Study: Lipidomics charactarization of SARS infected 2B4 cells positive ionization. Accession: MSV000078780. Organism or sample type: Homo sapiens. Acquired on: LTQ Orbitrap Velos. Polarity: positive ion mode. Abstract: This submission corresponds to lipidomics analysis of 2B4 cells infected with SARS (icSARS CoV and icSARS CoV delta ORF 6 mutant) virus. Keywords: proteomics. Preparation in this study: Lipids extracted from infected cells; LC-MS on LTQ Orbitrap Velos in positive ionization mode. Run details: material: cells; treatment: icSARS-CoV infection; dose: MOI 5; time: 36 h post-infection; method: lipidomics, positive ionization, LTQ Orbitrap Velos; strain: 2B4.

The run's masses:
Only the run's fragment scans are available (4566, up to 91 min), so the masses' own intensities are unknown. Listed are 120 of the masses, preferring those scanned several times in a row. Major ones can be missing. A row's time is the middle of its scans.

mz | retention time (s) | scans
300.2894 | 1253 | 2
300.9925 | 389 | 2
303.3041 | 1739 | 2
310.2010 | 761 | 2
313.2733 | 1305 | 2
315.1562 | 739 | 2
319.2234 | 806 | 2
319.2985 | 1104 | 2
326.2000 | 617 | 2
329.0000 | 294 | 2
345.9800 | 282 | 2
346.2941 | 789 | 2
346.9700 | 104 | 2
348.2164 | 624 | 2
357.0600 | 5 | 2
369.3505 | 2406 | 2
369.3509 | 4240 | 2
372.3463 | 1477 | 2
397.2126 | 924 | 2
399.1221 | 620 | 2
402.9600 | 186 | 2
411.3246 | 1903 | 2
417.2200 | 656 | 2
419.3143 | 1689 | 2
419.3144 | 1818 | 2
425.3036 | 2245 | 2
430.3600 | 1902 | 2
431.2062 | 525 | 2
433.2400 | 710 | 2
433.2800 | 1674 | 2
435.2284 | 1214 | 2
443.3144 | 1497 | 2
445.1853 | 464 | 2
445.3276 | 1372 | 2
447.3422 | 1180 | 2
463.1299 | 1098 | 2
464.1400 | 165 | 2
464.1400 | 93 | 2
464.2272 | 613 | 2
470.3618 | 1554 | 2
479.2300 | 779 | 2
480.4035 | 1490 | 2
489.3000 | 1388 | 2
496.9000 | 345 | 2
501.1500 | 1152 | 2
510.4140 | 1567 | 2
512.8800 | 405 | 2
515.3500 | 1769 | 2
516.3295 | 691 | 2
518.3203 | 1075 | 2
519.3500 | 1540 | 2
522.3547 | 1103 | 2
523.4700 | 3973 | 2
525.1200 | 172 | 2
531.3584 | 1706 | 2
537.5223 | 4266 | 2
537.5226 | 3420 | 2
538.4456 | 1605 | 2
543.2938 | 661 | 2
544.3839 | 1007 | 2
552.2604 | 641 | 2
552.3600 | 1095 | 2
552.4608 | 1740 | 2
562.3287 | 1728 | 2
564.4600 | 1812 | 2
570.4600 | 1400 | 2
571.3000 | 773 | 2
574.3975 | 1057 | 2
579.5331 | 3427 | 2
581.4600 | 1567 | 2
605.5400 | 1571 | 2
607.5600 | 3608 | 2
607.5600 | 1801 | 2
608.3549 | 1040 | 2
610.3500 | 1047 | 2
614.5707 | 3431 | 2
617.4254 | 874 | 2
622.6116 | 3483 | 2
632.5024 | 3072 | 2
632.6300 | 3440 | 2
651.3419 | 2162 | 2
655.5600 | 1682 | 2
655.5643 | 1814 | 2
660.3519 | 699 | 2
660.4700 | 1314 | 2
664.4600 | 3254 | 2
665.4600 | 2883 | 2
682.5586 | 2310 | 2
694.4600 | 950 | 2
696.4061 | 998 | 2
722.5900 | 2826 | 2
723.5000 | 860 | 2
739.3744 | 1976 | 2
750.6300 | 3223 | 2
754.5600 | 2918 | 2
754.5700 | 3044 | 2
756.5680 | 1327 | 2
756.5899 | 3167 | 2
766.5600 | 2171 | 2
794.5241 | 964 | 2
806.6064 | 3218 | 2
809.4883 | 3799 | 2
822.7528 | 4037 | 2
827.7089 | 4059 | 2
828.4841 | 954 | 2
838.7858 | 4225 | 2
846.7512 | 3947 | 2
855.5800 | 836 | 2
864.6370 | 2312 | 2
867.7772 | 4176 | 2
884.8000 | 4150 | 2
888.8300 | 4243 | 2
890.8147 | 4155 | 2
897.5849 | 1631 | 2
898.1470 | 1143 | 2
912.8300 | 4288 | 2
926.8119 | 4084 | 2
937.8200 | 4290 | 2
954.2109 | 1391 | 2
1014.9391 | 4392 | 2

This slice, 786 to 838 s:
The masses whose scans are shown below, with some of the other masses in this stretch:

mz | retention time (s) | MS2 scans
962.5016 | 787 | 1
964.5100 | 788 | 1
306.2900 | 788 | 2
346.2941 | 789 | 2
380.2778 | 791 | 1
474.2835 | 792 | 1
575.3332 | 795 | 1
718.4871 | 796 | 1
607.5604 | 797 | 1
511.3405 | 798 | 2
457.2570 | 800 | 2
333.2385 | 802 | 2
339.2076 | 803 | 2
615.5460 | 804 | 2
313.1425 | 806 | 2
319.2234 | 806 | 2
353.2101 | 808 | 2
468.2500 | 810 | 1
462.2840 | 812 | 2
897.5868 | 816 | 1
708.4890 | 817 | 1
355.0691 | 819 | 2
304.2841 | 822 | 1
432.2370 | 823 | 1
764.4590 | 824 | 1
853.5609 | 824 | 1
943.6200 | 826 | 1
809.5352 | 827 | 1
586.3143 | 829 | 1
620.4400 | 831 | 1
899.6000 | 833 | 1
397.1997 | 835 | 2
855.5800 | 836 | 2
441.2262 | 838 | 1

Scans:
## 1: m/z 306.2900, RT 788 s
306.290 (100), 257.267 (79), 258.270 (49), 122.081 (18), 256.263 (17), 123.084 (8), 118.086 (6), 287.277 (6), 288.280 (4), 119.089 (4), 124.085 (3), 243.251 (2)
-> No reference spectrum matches. No confident formula.

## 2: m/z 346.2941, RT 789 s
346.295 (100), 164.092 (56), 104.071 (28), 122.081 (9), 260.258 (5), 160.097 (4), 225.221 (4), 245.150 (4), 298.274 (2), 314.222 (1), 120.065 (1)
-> Ion formula C19H40NO4+; adduct and structure open. Confidence 0.94.
Annotated peaks:
- 104.071 C4H10NO2+
- 122.081 C4H12NO3+
- 160.097 C7H14NO3+
- 164.092 C6H14NO4+
- 225.221 C15H29O+
- 260.258 C15H34NO2+ (C4H6O2 lost)
- 346.295 C19H40NO4+ precursor

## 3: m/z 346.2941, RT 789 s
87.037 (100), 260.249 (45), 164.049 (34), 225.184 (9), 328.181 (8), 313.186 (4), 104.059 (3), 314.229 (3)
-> Ion formula C19H40NO4+; adduct and structure open. This scan alone may not settle the call. Some main peaks are unassigned, so the spectrum may be mixed.

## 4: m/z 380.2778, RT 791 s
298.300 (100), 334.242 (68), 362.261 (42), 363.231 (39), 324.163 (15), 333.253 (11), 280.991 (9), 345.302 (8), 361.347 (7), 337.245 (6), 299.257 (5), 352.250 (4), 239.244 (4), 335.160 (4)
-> Ion formula probably C22H38NO4+. This scan alone may not settle the call. Some main peaks are unassigned, so the spectrum may be mixed.

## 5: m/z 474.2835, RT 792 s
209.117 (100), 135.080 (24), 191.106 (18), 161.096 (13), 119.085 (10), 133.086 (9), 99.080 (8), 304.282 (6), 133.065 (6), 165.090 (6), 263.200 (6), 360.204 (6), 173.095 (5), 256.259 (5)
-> Likely formula C27H36O6 ([M+NH4]+, ion C27H40NO6+). Confidence 0.84. Class: Benzene and substituted derivatives.
Annotated peaks:
- 99.080 C6H11O+
- 119.085 C9H11+
- 133.065 C9H9O+
- 135.080 C9H11O+
- 161.096 C11H13O+
- 165.090 C10H13O2+
- 173.095 C12H13O+
- 191.106 C12H15O2+
- 209.117 C12H17O3+
- 263.200 C17H27O2+

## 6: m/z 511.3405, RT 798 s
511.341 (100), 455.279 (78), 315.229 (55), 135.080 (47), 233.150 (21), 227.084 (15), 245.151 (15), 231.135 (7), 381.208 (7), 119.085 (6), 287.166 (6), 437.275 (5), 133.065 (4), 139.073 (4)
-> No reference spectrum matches. No confident formula. Mass differences fit C4H8 to 455.279. By mass alone: 119.085 C9H11+.

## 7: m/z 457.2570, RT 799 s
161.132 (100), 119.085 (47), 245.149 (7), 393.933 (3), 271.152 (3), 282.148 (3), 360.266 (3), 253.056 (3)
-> Ion formula probably C27H37O6+. This scan alone may not settle the call. Confidence 0.74.
Annotated peaks:
- 119.085 C9H11+
- 161.132 C12H17+

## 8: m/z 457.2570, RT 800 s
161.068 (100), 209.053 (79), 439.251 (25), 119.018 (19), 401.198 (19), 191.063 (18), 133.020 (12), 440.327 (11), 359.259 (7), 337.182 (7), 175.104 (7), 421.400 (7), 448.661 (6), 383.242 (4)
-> Ion formula probably C27H37O6+. This scan alone may not settle the call. Some main peaks are unassigned, so the spectrum may be mixed.

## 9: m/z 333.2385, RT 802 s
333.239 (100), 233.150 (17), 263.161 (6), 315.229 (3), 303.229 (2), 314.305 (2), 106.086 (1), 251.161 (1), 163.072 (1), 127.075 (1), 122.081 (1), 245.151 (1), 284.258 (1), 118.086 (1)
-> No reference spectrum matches. Candidate ion formulas, none certain: C16H33N2O5+, score 0.78; C19H34NaO3+, score 0.09. If right, neutral C16H32N2O5, [M+H]+. Under C16H33N2O5+: fragments: 315.229 C16H31N2O4+, 303.229 C15H31N2O4+, 263.161 C11H23N2O5+, 251.161 C10H23N2O5+, 233.150 C10H21N2O4+, 127.075 C7H11O2+, 122.081 C4H12NO3+, 106.086 C4H12NO2+. Mass differences fit H2O to 315.229, CH2O to 303.229.

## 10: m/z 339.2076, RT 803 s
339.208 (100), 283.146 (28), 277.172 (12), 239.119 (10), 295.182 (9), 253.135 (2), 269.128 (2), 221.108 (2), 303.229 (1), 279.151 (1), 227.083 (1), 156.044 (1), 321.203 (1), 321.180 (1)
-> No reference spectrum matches. Candidate ion formulas, none certain: C19H32O3P+, score 0.26; C20H32ClO2+, score 0.09. Mass differences fit C4H8 to 283.146.

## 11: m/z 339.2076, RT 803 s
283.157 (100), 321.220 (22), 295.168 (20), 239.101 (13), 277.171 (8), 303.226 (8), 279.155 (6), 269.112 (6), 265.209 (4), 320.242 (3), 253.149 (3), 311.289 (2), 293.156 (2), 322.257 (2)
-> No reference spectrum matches. Candidate ion formulas, none certain: C21H27N2O2+, score 0.12.

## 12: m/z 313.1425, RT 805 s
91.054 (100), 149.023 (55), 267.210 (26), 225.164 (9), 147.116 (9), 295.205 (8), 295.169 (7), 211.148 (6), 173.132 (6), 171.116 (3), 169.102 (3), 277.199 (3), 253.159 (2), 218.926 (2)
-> [M+H]+ of C19H20O4; probably Benzyl butyl phthalate, CCCCOC(=O)c1ccccc1C(=O)OCc1ccccc1 or a near isomer. Confidence 0.72. Class: Benzene and substituted derivatives.
Annotated peaks:
- 91.054 C7H7+
- 147.116 C11H15+
- 149.023 C8H5O3+
- 173.132 C13H17+
- 211.148 C16H19+
- 225.164 C17H21+ (C2O4 lost)

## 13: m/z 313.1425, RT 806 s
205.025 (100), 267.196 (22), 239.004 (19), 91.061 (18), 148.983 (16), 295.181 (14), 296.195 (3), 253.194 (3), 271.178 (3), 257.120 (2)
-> Ion formula C19H21O4+; adduct and structure open. This scan alone may not settle the call. Some main peaks are unassigned, so the spectrum may be mixed.

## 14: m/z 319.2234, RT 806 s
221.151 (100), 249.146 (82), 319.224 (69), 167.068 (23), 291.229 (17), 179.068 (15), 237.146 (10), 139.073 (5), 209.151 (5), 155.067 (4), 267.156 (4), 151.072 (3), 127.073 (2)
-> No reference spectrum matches. Candidate ion formulas, none certain: C18H32NaO3+, score 0.21. Mass differences fit CO to 291.229.

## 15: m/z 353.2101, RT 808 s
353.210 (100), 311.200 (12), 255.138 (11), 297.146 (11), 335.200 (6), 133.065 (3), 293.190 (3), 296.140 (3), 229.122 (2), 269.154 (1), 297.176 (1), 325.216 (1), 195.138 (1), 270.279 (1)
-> Ion formula C23H29O3+; adduct and structure open. Confidence 0.97.
Annotated peaks:
- 133.065 C9H9O+
- 195.138 C12H19O2+
- 229.122 C15H17O2+
- 255.138 C17H19O2+ (C6H10O lost)
- 269.154 C18H21O2+ (C5H8O lost)
- 293.190 C21H25O+ (C2H4O2 lost)
- 296.140 C19H20O3+•
- 311.200 C21H27O2+ (C2H2O lost)
- 325.216 C22H29O2+ (CO lost)
- 335.200 C23H27O2+ (H2O lost)
- 353.210 C23H29O3+ precursor

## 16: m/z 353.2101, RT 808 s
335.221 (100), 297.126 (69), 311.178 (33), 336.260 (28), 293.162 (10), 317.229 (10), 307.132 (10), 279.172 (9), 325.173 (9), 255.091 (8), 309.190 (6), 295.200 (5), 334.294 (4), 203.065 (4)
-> Ion formula probably C23H29O3+. This scan alone may not settle the call. Some main peaks are unassigned, so the spectrum may be mixed.

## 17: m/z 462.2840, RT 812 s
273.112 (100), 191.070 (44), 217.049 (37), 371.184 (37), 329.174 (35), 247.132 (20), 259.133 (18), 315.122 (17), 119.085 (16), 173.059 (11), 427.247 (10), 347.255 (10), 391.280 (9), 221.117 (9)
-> Ion formula probably C26H40NO6+. Confidence 0.70.
Annotated peaks:
- 119.085 C9H11+
- 173.059 C11H9O2+
- 191.070 C11H11O3+
- 217.049 C12H9O4+
- 221.117 C13H17O3+
- 247.132 C15H19O3+
- 259.133 C16H19O3+
- 273.112 C16H17O4+
- 329.174 C20H25O4+
- 427.247 C26H35O5+ (H2O + NH3 lost)

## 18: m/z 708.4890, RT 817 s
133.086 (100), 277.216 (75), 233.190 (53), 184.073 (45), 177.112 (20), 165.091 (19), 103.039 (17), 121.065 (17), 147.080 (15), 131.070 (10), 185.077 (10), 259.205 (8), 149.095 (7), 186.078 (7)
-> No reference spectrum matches. Candidate ion formulas, none certain: C36H70NO12+, score 0.50. By mass alone: 131.070 C6H11O3+, 103.039 C4H7O3+.

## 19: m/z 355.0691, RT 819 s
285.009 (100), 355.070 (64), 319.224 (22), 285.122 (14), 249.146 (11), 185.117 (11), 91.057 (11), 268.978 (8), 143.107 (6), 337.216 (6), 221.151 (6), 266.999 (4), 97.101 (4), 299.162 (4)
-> Likely siloxane background ion. Confidence 0.95.

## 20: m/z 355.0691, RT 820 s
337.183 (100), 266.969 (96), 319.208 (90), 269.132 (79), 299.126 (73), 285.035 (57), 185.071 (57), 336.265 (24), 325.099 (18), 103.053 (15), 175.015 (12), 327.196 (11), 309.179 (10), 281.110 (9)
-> Likely siloxane background ion. This scan alone may not settle the call. Confidence 0.93.

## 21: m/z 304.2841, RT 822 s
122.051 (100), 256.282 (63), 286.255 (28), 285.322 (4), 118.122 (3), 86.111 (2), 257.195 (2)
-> Ion formula C17H38NO3+; adduct and structure open. This scan alone may not settle the call. Some main peaks are unassigned, so the spectrum may be mixed.

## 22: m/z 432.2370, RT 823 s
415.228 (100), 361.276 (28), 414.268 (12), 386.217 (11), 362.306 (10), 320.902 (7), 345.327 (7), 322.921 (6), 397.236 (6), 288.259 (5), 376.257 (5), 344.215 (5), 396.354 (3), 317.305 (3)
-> Ion formula probably C24H34NO6+. This scan alone may not settle the call. Some main peaks are unassigned, so the spectrum may be mixed.

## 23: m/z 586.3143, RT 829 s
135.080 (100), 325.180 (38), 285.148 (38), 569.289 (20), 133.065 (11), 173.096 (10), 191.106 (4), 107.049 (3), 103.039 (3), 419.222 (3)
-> [M+NH4]+ of C36H40O6; a weak lead is CC(C)(c1ccc(O)cc1)c1ccc(OCC(O)COc2ccc(C(C)(C)c3ccc(OCC4CO4)cc3)cc2)cc1 or something close to it. Confidence 0.50. Class: Benzene and substituted derivatives.
Candidates for C36H40O6 [M+NH4]+, with the chance of each:
- CC(C)(c1ccc(O)cc1)c1ccc(OCC(O)COc2ccc(C(C)(C)c3ccc(OCC4CO4)cc3)cc2)cc1, p=22%
- CC1(C)c2ccc(cc2)OCC(O)COc2ccc(cc2)C(C)(C)c2ccc(cc2)OCC(O)COc2ccc1cc2, p=22%
- something else, p=56%
Annotated peaks:
- 133.065 C9H9O+
- 135.080 C9H11O+
- 173.096 C12H13O+
- 191.106 C12H15O2+
- 285.148 C18H21O3+
- 325.180 C21H25O3+
- 569.289 C36H41O6+ (NH3 lost)

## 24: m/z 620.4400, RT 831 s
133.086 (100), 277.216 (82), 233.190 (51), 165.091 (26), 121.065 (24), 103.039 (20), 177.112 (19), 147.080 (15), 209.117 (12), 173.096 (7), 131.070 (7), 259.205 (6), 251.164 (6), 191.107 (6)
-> Likely formula C32H58O10 ([M+NH4]+, ion C32H62NO10+). Confidence 0.98. Class: Benzene and substituted derivatives.
Candidates for C32H58O10 [M+NH4]+, with the chance of each:
- Igepal CA, CC(C)(C)CC(C)(C)c1ccc(OCCOCCOCCOCCOCCOCCOCCOCCOCCO)cc1, p=44%
- CCCCCCCCc1ccc(OCCOCCOCCOCCOCCOCCOCCOCCOCCO)cc1, p=14%
- something else, p=42%
Annotated peaks:
- 103.039 C4H7O3+
- 121.065 C8H9O+
- 131.070 C6H11O3+
- 133.086 C6H13O3+
- 147.080 C10H11O+
- 165.091 C10H13O2+
- 173.096 C12H13O+
- 177.112 C8H17O4+
- 191.107 C12H15O2+
- 209.117 C12H17O3+
- 233.190 C16H25O+
- 251.164 C15H23O3+
- 259.205 C18H27O+
- 277.216 C18H29O2+

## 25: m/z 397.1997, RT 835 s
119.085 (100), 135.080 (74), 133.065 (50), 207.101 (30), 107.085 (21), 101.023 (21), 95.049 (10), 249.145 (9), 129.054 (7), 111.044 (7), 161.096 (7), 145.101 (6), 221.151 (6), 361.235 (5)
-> Likely formula C24H28O5 ([M+H]+, ion C24H29O5+). Confidence 0.75.
Annotated peaks:
- 95.049 C6H7O+
- 101.023 C4H5O3+
- 107.085 C8H11+
- 111.044 C6H7O2+
- 119.085 C9H11+
- 129.054 C6H9O3+
- 133.065 C9H9O+
- 135.080 C9H11O+
- 145.101 C11H13+
- 161.096 C11H13O+
- 207.101 C12H15O3+

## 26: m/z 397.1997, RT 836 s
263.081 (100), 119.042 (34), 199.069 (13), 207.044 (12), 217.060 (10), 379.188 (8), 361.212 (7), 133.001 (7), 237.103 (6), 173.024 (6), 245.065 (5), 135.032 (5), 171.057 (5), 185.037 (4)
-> Ion formula C24H29O5+; adduct and structure open. This scan alone may not settle the call. Some main peaks are unassigned, so the spectrum may be mixed.

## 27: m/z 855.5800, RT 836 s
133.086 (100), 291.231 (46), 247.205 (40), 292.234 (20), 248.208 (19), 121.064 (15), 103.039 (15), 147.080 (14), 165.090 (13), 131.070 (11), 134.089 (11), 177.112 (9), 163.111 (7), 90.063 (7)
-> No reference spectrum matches. No confident formula. By mass alone: 103.039 C4H7O3+.

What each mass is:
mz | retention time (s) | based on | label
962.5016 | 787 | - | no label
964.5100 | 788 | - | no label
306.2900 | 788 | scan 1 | no label
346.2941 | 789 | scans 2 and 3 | C19H40NO4+
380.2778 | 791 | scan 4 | tentatively C22H38NO4+ (the spectrum may be mixed)
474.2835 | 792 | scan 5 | probably C27H36O6 [M+NH4]+
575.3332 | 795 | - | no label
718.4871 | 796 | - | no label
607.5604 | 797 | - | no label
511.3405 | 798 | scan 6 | no label
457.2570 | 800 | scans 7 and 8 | tentatively C27H37O6+
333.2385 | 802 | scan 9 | no label
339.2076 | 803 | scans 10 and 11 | no label
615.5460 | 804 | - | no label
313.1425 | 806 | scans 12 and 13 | likely Benzyl butyl phthalate or an isomer, C19H20O4 [M+H]+, usually a lab contaminant
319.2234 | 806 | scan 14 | no label
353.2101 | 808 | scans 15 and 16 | C23H29O3+
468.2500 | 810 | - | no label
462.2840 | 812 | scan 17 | tentatively C26H40NO6+
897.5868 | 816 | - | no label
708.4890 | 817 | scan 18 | no label
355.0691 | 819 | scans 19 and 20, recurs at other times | probably a siloxane background ion (perhaps background, or a peak's tail)
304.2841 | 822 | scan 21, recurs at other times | probably C17H38NO3+ (the spectrum may be mixed) (perhaps background, or a peak's tail)
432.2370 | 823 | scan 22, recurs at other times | tentatively C24H34NO6+ (the spectrum may be mixed) (perhaps background, or a peak's tail)
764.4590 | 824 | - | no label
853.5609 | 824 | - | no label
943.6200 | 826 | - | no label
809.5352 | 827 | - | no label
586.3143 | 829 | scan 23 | tentatively CC(C)(c1ccc(O)cc1)c1ccc(OCC(O)COc2ccc(C(C)(C)c3ccc(OCC4CO4)cc3)cc2)cc1 or an isomer, C36H40O6 [M+NH4]+, usually a lab contaminant
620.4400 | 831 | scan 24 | probably C32H58O10 [M+NH4]+
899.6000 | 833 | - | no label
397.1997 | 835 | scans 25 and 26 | probably C24H28O5 [M+H]+
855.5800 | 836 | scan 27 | no label
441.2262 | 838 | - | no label